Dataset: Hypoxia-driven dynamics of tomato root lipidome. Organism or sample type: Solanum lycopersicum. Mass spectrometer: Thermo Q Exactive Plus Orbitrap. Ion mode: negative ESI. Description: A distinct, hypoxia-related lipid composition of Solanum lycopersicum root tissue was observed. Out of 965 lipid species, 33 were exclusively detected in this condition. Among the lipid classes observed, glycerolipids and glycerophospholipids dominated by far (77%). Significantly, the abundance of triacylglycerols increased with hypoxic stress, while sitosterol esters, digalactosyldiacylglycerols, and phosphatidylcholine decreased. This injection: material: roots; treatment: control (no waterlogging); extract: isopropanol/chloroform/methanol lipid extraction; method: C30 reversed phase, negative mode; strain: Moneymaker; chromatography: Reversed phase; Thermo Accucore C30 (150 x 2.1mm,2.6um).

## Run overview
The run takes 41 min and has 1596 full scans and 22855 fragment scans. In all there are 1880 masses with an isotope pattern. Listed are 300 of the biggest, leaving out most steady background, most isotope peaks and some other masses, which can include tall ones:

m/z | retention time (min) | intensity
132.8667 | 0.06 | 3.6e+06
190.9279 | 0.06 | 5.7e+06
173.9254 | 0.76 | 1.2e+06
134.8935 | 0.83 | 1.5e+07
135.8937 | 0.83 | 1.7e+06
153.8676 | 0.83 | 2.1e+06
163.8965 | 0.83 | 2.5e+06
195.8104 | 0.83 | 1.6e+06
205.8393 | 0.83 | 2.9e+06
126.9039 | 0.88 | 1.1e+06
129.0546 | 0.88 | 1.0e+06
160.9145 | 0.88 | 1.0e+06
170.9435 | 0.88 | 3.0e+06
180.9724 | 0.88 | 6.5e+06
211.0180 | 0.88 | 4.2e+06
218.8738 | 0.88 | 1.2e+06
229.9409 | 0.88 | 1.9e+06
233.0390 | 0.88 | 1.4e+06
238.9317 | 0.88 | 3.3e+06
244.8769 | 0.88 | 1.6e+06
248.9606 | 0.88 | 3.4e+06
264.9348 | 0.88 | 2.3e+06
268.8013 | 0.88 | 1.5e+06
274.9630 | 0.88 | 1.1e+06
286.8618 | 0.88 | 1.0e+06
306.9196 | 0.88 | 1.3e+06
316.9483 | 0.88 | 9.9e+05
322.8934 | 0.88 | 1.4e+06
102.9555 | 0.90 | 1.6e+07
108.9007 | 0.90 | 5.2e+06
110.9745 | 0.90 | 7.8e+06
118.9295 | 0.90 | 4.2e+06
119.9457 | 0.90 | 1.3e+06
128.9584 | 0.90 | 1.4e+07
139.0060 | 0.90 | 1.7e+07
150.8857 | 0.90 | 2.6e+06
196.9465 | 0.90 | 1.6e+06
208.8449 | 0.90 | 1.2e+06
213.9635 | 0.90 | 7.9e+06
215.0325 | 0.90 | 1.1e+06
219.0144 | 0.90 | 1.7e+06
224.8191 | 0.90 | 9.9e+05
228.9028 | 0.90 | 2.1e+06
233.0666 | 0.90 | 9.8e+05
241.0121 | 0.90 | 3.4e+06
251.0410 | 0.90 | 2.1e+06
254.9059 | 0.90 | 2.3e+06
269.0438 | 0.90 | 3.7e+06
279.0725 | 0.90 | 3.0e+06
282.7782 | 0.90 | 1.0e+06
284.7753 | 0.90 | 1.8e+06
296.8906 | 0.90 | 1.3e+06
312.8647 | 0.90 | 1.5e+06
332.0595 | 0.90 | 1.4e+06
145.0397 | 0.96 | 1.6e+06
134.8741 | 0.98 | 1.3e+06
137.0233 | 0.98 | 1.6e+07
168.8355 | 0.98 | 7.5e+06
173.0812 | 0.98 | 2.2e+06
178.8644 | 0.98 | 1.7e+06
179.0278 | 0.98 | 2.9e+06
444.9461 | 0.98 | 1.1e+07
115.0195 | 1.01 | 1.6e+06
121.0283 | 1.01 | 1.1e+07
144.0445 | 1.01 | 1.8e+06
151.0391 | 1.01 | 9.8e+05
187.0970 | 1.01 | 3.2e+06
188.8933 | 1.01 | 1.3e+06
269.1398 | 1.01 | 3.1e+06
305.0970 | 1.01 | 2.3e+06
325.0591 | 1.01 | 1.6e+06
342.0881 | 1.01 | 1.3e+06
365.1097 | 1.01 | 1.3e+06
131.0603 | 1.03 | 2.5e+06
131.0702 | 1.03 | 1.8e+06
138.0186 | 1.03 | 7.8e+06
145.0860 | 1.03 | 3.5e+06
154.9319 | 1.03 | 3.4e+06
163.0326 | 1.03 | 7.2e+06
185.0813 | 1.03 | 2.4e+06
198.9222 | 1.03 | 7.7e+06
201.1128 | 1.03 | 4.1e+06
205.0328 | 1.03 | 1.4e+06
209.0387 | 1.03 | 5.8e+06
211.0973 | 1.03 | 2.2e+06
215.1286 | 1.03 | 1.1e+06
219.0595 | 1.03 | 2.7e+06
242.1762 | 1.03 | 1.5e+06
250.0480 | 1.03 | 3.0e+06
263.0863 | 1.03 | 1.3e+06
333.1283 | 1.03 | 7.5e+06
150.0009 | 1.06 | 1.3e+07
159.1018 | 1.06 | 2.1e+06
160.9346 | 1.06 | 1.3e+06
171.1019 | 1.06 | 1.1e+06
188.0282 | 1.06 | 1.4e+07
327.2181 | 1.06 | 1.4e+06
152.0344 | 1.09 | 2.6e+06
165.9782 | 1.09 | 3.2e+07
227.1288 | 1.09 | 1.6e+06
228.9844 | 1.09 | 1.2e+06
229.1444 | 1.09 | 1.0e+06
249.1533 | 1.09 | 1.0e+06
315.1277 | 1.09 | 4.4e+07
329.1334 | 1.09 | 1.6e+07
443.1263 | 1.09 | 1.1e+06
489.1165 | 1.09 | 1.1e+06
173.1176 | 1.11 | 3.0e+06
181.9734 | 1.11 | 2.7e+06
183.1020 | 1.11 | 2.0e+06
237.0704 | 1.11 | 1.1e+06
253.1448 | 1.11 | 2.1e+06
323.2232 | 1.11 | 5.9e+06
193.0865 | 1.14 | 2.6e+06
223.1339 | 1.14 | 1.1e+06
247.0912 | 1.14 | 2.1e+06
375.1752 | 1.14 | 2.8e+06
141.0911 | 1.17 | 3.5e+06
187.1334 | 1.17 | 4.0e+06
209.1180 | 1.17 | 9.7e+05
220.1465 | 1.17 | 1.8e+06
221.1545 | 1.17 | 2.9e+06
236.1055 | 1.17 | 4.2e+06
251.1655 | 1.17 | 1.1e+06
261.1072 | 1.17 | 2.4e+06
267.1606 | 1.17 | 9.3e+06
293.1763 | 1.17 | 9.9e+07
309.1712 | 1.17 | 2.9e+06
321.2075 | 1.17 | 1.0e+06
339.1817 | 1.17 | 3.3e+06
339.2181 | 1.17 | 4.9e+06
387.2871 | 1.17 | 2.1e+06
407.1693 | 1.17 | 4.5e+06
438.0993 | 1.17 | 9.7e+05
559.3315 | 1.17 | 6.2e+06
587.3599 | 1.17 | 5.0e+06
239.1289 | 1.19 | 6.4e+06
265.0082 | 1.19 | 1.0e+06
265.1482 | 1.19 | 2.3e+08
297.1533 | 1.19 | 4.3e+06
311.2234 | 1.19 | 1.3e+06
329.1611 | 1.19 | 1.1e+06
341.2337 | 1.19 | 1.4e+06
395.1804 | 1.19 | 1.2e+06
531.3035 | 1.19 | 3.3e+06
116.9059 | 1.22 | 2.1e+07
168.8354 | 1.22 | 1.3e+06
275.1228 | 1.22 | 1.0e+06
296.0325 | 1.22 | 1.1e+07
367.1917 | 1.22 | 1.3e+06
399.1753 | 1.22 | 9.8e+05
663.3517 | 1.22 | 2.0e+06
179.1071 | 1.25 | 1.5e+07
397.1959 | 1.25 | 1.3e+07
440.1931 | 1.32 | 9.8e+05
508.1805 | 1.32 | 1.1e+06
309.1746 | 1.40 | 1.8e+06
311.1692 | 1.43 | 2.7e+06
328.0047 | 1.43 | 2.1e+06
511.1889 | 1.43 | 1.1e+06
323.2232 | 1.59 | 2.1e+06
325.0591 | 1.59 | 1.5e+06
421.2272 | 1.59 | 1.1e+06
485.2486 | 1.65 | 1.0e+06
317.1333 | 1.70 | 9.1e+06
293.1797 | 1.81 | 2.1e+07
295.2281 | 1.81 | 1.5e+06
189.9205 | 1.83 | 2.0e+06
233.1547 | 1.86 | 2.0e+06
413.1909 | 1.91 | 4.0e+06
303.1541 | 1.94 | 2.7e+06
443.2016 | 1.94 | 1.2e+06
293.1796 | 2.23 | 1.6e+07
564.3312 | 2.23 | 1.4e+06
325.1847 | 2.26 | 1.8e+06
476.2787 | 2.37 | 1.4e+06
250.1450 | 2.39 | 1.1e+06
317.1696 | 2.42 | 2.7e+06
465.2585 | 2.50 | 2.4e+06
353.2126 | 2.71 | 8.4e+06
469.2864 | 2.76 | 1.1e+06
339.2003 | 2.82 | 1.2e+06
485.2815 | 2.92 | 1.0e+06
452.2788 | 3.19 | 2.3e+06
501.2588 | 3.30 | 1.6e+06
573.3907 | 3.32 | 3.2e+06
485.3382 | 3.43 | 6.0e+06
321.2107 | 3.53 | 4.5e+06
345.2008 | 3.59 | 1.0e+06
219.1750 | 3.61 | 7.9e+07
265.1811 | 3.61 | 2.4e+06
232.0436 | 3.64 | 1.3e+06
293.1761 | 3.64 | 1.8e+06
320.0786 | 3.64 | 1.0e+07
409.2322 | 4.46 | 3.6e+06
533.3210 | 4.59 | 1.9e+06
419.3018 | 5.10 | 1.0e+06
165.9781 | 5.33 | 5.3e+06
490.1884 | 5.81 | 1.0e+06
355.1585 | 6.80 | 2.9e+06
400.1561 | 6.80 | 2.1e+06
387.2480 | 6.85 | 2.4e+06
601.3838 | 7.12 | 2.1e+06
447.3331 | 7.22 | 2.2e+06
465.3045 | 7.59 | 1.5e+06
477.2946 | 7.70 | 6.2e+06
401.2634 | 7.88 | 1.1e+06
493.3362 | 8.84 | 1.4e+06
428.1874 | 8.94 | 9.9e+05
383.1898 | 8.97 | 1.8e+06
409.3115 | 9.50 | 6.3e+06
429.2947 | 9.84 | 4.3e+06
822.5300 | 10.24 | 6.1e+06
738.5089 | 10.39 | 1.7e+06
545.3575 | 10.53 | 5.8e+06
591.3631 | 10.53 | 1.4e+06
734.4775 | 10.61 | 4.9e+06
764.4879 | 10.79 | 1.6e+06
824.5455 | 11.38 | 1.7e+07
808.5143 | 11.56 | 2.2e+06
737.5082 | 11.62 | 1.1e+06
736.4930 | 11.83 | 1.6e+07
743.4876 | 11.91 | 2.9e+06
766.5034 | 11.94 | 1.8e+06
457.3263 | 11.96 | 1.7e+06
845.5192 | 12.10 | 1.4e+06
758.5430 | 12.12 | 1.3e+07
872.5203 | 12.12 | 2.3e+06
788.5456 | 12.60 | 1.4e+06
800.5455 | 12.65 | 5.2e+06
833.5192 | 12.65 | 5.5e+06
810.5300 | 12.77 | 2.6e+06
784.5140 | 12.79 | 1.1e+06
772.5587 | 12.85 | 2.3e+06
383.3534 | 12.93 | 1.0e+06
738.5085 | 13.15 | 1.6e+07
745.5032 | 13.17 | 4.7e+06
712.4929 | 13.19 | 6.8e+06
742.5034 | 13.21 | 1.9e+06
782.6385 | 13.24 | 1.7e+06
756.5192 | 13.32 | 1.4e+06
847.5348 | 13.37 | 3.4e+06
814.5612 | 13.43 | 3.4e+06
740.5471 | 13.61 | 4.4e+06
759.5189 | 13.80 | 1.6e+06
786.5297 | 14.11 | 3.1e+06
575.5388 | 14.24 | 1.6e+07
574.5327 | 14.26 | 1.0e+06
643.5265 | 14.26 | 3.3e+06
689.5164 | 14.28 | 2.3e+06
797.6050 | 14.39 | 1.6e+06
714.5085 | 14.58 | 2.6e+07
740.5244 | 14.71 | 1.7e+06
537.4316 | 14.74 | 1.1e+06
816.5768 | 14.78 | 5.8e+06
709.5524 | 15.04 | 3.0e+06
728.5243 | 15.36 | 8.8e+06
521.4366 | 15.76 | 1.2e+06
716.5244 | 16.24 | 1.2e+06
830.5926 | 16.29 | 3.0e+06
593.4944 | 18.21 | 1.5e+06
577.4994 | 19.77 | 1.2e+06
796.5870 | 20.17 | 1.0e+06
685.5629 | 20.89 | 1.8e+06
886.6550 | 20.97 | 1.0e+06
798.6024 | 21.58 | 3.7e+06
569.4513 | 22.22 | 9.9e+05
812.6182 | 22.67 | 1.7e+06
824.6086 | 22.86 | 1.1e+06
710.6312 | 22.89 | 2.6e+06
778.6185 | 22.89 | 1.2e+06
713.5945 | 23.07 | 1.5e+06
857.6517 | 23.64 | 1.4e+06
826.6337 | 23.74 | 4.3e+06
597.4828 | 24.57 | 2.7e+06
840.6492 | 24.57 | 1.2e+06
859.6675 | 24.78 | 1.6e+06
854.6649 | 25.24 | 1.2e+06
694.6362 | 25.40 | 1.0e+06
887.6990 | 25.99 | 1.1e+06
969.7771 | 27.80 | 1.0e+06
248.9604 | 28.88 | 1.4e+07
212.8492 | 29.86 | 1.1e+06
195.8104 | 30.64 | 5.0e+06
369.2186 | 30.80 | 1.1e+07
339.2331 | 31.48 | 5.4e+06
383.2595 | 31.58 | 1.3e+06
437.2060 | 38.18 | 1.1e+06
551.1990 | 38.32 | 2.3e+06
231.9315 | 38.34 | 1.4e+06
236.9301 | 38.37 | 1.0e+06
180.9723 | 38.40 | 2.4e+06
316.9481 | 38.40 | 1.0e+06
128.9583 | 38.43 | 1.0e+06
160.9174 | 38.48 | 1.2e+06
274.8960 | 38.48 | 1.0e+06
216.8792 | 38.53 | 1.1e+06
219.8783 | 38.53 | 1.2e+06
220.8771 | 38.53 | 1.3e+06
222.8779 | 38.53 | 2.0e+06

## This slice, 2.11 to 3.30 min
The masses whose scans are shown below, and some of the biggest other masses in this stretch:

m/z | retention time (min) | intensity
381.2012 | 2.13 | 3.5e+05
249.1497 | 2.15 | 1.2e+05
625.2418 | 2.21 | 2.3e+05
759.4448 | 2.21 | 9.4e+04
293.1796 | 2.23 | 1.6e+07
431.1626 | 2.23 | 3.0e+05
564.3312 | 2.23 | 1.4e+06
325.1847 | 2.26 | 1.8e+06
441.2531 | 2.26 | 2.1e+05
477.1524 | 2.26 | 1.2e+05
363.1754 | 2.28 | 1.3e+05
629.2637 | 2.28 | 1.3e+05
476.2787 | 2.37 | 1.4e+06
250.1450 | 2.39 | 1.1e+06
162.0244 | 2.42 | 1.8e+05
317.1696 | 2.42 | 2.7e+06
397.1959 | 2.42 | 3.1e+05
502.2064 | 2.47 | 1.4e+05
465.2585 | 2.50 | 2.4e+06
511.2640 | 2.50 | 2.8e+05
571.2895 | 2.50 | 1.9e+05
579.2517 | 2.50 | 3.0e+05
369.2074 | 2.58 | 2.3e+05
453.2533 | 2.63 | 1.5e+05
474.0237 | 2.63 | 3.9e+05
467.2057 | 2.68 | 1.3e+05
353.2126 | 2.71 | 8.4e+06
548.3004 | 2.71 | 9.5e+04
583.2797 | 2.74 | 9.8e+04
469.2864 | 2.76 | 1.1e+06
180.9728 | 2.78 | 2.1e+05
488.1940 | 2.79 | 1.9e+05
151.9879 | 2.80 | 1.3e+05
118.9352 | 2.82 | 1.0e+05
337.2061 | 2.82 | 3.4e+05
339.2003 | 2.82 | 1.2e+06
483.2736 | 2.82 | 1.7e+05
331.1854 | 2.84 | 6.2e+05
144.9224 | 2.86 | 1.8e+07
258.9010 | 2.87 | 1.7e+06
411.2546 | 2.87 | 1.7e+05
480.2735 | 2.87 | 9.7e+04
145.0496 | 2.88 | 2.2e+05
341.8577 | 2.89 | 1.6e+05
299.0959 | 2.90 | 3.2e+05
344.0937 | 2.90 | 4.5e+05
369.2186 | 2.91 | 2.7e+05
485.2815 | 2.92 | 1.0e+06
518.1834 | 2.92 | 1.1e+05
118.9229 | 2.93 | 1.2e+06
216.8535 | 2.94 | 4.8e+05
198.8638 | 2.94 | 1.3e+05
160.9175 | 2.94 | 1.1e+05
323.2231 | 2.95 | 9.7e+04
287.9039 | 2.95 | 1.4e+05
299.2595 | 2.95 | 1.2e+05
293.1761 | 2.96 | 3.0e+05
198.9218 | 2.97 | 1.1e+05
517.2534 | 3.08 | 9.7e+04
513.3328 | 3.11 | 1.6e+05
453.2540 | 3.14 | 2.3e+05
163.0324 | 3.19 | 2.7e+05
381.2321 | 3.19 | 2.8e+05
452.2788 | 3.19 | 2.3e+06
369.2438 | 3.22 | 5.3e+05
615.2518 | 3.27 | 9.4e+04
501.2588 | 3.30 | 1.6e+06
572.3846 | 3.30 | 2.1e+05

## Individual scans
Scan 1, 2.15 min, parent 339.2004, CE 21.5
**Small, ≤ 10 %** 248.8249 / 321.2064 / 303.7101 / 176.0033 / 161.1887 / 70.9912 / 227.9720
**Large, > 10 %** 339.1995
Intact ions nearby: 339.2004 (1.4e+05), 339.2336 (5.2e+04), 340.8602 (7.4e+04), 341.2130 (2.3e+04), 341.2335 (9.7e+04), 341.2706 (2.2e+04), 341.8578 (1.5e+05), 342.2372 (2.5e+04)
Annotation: Ion formula probably C19H31O3S-. A better scan would help confirm this.

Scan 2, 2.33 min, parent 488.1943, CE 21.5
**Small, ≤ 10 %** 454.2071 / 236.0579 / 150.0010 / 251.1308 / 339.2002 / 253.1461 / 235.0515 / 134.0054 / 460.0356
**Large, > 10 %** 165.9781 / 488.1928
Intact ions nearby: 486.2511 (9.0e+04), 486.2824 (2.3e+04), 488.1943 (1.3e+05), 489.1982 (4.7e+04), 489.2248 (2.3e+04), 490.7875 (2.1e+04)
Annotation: Ion C26H34NO4S2-, likely [M-H]- of C26H35NO4S2; structure open.

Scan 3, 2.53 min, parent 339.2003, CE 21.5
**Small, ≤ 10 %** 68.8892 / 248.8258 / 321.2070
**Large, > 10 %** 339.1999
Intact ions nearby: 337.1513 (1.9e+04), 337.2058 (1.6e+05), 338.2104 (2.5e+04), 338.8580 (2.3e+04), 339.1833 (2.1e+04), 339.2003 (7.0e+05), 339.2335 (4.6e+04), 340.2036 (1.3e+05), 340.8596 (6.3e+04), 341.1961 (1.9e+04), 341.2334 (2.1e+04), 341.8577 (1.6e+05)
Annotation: Ion formula probably C19H31O3S-. A better scan would help confirm this.

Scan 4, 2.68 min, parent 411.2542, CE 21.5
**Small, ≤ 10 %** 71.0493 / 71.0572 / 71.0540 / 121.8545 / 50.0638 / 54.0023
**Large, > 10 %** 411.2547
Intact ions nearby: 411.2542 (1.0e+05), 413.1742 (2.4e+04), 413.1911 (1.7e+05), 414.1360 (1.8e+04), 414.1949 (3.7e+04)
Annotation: Ion formula probably C26H35O4-. A better scan would help confirm this.

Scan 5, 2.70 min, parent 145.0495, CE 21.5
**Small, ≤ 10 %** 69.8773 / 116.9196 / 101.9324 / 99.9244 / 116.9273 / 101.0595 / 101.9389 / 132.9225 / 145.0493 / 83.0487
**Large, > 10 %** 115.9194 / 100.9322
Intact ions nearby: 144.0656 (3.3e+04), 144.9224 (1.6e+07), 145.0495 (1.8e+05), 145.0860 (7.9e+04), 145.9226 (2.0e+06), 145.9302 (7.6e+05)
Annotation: Likely inorganic or metal-containing ion. The spectrum may be mixed.

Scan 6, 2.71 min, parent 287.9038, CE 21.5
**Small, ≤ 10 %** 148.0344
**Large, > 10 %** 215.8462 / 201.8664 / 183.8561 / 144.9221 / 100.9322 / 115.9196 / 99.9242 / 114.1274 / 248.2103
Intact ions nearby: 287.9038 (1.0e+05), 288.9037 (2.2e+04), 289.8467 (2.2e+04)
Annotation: Likely inorganic or metal-containing ion.

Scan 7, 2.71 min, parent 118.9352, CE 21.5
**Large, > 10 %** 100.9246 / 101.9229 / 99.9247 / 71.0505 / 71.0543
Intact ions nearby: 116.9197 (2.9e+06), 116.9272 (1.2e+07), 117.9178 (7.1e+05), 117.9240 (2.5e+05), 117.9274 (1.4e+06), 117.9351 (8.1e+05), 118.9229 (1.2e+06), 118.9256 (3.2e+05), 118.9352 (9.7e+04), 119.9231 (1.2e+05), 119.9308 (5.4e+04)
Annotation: Likely inorganic or metal-containing ion. The spectrum may be mixed.

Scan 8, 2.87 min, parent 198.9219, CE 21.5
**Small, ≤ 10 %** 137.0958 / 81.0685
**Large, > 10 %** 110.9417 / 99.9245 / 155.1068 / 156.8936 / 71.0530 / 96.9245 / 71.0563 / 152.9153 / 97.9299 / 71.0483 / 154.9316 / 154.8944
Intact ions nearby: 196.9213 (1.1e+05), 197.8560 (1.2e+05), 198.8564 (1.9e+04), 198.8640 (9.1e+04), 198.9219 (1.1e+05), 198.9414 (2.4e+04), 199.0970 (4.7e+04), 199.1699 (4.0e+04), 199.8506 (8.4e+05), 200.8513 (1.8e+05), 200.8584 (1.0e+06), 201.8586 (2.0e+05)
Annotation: Likely inorganic or metal-containing ion. The spectrum may be mixed.

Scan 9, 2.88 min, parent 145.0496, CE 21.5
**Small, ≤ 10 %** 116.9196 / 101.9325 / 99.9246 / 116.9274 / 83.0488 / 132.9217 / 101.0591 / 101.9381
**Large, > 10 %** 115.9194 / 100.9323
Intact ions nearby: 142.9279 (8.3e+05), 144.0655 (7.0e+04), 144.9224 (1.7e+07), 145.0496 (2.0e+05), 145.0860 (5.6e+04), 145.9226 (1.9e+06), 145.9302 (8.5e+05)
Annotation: Likely inorganic or metal-containing ion. The spectrum may be mixed.

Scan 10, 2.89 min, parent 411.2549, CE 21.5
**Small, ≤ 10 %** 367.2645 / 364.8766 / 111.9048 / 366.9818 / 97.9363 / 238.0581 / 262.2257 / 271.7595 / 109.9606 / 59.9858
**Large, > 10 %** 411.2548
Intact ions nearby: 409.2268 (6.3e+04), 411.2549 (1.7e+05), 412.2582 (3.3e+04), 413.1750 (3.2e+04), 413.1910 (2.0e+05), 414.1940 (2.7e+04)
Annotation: Ion formula probably C26H35O4-. A better scan would help confirm this.

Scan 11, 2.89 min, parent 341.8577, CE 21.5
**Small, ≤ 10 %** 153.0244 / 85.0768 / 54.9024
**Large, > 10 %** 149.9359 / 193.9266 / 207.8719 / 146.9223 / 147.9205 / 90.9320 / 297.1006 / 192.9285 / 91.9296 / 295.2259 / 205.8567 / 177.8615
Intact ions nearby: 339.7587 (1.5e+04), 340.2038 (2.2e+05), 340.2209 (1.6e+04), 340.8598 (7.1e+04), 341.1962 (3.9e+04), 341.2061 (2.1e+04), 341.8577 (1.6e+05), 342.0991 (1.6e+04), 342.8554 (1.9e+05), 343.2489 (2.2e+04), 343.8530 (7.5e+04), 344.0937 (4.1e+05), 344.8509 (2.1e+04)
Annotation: Likely inorganic or metal-containing ion.

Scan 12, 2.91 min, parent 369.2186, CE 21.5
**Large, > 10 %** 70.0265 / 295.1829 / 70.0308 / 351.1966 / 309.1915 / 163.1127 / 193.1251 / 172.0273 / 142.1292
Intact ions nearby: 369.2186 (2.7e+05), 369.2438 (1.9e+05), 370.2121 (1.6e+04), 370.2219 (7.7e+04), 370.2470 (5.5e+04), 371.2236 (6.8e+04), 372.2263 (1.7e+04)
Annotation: Ion formula probably C22H29N2O3-. A better scan would help confirm this.

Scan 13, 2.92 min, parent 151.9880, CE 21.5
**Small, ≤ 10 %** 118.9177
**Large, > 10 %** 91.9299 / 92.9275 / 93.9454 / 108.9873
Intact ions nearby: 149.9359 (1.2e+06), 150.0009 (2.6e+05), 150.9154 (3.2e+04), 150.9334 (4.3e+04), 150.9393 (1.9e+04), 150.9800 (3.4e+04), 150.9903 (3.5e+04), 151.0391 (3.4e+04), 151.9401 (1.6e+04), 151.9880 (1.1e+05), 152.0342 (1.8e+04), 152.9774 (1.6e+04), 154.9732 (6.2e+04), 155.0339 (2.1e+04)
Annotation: Likely inorganic or metal-containing ion.

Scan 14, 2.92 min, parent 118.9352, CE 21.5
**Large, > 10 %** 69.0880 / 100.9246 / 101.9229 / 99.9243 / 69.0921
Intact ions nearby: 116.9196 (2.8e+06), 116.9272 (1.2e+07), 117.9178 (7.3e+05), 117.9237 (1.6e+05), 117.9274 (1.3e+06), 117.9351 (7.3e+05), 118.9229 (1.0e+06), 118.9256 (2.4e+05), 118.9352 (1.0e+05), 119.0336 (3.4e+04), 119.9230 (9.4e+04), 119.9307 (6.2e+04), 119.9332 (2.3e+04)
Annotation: Likely inorganic or metal-containing ion. The spectrum may be mixed.

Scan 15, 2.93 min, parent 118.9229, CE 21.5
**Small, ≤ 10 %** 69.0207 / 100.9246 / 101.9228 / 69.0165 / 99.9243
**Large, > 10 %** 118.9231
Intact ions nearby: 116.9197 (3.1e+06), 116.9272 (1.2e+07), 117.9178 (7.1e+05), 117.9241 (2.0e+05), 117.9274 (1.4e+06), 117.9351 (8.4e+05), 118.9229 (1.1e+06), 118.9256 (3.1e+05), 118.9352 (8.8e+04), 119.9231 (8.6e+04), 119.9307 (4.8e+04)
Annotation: Likely inorganic or metal-containing ion.

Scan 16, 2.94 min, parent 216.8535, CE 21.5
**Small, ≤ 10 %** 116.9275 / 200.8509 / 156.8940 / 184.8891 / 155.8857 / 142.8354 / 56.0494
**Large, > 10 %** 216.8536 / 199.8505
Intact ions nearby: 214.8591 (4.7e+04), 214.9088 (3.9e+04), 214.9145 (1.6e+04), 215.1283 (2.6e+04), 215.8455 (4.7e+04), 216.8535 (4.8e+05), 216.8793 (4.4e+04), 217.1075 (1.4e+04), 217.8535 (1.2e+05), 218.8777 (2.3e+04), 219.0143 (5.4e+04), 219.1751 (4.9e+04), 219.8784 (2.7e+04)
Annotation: Likely inorganic or metal-containing ion.

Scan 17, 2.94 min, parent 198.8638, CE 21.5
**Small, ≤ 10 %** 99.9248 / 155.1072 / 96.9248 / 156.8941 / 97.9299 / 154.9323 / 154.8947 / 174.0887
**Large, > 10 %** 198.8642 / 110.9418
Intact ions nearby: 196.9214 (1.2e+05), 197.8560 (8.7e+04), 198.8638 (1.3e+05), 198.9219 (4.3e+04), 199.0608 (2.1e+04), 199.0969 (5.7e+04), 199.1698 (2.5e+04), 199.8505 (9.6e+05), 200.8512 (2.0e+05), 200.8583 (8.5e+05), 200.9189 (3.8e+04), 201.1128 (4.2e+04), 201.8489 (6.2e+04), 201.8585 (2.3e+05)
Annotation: Likely inorganic or metal-containing ion. The spectrum may be mixed.

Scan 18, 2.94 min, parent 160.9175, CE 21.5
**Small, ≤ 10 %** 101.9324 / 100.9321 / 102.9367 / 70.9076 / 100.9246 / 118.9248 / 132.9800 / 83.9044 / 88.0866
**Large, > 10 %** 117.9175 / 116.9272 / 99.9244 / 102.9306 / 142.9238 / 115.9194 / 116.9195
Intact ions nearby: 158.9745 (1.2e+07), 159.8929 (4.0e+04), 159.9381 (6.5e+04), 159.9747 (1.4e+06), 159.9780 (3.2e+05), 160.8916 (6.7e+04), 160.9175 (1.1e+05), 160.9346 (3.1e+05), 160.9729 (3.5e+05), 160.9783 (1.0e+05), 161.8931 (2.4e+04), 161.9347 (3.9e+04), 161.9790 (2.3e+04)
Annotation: Likely inorganic or metal-containing ion. The spectrum may be mixed.

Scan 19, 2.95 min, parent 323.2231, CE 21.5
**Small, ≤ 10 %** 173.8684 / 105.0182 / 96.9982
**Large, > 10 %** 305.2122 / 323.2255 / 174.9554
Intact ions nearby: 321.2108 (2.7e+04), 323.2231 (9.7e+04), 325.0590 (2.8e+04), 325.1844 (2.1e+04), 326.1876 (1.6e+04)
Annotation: Composition C19H31O4-; not identified further.
Peaks: m/z 305.2122 C19H29O3- (loss of H2O) | m/z 323.2255 C19H31O4- precursor

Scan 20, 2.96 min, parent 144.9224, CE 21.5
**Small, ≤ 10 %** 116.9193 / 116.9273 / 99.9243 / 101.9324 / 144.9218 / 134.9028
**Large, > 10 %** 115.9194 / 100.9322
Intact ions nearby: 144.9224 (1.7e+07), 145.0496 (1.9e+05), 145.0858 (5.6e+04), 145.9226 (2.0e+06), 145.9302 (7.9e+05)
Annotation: Likely inorganic or metal-containing ion.

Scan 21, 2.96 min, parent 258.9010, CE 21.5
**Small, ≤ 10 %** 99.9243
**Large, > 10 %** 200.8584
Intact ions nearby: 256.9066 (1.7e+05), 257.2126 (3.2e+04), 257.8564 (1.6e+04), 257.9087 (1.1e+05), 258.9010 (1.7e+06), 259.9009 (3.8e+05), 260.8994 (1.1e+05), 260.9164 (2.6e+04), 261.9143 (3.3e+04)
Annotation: Likely inorganic or metal-containing ion. A better scan would help confirm this.

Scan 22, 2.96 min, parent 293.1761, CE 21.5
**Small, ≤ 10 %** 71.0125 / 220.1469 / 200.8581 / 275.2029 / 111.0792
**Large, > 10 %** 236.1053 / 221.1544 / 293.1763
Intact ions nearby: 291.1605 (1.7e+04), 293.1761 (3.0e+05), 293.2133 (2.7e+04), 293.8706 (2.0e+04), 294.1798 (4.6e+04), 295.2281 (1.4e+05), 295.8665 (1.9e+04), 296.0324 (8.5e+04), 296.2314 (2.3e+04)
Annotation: Composition C17H25O4-; not identified further.
Peaks: m/z 221.1544 C14H21O2- (loss of C3H4O2) | m/z 236.1053 C13H16O4-• | m/z 293.1763 C17H25O4- precursor

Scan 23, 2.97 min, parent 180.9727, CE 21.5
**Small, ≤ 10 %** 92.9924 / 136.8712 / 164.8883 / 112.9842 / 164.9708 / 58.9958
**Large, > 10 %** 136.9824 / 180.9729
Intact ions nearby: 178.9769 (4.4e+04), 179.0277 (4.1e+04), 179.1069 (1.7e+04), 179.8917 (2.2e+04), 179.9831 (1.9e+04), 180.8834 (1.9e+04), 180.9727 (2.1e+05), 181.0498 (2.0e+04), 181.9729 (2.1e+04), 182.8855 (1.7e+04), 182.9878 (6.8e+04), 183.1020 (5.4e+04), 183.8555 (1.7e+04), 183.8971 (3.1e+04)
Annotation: Likely inorganic or metal-containing ion.

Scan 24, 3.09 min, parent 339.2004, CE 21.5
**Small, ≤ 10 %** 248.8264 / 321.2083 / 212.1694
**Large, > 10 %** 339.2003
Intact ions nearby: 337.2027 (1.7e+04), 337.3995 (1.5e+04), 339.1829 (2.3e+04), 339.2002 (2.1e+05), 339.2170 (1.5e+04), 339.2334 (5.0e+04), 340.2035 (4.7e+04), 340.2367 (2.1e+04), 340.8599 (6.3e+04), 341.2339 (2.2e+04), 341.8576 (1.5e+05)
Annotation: Ion formula probably C19H31O3S-. A better scan would help confirm this.

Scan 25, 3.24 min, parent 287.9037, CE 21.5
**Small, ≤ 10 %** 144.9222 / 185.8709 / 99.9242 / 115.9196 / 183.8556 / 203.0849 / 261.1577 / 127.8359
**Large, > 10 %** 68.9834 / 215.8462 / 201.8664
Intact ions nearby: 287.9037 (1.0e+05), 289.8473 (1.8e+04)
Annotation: Likely inorganic or metal-containing ion.

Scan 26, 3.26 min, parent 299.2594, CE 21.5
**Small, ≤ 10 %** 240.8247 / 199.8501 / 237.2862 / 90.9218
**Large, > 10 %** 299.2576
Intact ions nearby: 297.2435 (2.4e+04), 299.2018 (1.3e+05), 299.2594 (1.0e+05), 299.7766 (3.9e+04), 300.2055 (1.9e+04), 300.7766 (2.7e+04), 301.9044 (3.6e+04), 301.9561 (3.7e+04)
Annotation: Composition C18H35O3-; not identified further. The spectrum may be mixed.

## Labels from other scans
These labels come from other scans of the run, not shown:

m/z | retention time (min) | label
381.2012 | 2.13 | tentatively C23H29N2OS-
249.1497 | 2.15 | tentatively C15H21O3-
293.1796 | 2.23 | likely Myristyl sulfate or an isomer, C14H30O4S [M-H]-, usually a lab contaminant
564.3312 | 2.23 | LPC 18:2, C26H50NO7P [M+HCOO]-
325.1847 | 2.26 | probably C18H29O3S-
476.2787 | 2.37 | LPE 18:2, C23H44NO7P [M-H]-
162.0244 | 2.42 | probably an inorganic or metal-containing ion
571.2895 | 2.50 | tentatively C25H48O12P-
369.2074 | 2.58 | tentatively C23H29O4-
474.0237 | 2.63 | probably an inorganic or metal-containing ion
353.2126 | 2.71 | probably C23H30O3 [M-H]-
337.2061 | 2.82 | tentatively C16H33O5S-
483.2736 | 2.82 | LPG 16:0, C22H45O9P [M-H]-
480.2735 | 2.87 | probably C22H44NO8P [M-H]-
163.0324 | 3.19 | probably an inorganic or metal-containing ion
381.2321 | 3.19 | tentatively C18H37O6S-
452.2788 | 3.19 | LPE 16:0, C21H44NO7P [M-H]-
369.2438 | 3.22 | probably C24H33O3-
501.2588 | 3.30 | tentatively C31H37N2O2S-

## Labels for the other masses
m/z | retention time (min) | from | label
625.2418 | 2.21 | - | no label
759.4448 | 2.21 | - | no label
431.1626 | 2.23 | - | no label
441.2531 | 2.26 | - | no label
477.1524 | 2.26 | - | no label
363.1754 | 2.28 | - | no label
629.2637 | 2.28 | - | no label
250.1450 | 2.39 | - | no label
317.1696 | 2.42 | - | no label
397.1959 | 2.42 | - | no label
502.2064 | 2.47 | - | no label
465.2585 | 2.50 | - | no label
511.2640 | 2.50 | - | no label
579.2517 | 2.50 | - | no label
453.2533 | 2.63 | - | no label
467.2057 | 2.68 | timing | probably [M+CF3COO]- of the molecule that gives 353.2126 (C23H30O3)
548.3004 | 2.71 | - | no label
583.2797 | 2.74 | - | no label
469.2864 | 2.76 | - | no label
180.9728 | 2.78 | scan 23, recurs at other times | probably an inorganic or metal-containing ion (perhaps background, or a peak's tail)
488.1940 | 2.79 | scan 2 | probably C26H35NO4S2 [M-H]-
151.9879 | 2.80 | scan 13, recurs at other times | probably an inorganic or metal-containing ion (perhaps background, or a peak's tail)
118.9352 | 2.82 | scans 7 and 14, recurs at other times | probably an inorganic or metal-containing ion (perhaps background, or a peak's tail)
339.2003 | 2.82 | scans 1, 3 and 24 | tentatively C19H31O3S-
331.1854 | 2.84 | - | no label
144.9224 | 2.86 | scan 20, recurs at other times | probably an inorganic or metal-containing ion (perhaps background, or a peak's tail)
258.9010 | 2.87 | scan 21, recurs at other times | probably an inorganic or metal-containing ion (perhaps background, or a peak's tail)
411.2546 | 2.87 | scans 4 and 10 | tentatively C26H35O4-
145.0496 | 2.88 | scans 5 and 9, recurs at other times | probably an inorganic or metal-containing ion (perhaps background, or a peak's tail)
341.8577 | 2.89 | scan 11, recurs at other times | probably an inorganic or metal-containing ion (perhaps background, or a peak's tail)
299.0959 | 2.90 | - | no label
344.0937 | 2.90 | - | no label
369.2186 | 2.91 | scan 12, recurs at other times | tentatively C22H29N2O3- (perhaps background, or a peak's tail)
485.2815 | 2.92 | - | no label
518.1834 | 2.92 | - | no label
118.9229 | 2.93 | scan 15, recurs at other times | probably an inorganic or metal-containing ion (perhaps background, or a peak's tail)
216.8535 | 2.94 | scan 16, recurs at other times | probably an inorganic or metal-containing ion (perhaps background, or a peak's tail)
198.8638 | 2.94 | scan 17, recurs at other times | probably an inorganic or metal-containing ion (perhaps background, or a peak's tail)
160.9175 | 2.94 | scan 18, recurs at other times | probably an inorganic or metal-containing ion (perhaps background, or a peak's tail)
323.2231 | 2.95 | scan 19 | C19H31O4-
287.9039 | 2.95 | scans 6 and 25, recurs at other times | probably an inorganic or metal-containing ion (perhaps background, or a peak's tail)
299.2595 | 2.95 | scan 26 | probably C18H35O3- (the spectrum may be mixed)
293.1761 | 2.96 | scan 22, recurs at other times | C17H25O4- (perhaps background, or a peak's tail)
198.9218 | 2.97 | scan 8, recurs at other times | probably an inorganic or metal-containing ion (perhaps background, or a peak's tail)
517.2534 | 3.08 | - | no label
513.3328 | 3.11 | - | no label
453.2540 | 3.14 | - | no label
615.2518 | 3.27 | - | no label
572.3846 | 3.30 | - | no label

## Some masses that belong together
- At 2.71 min, 2 masses probably come from one molecule, C23H30O3: 353.2126 [M-H]- and 467.2057 [M+CF3COO]-.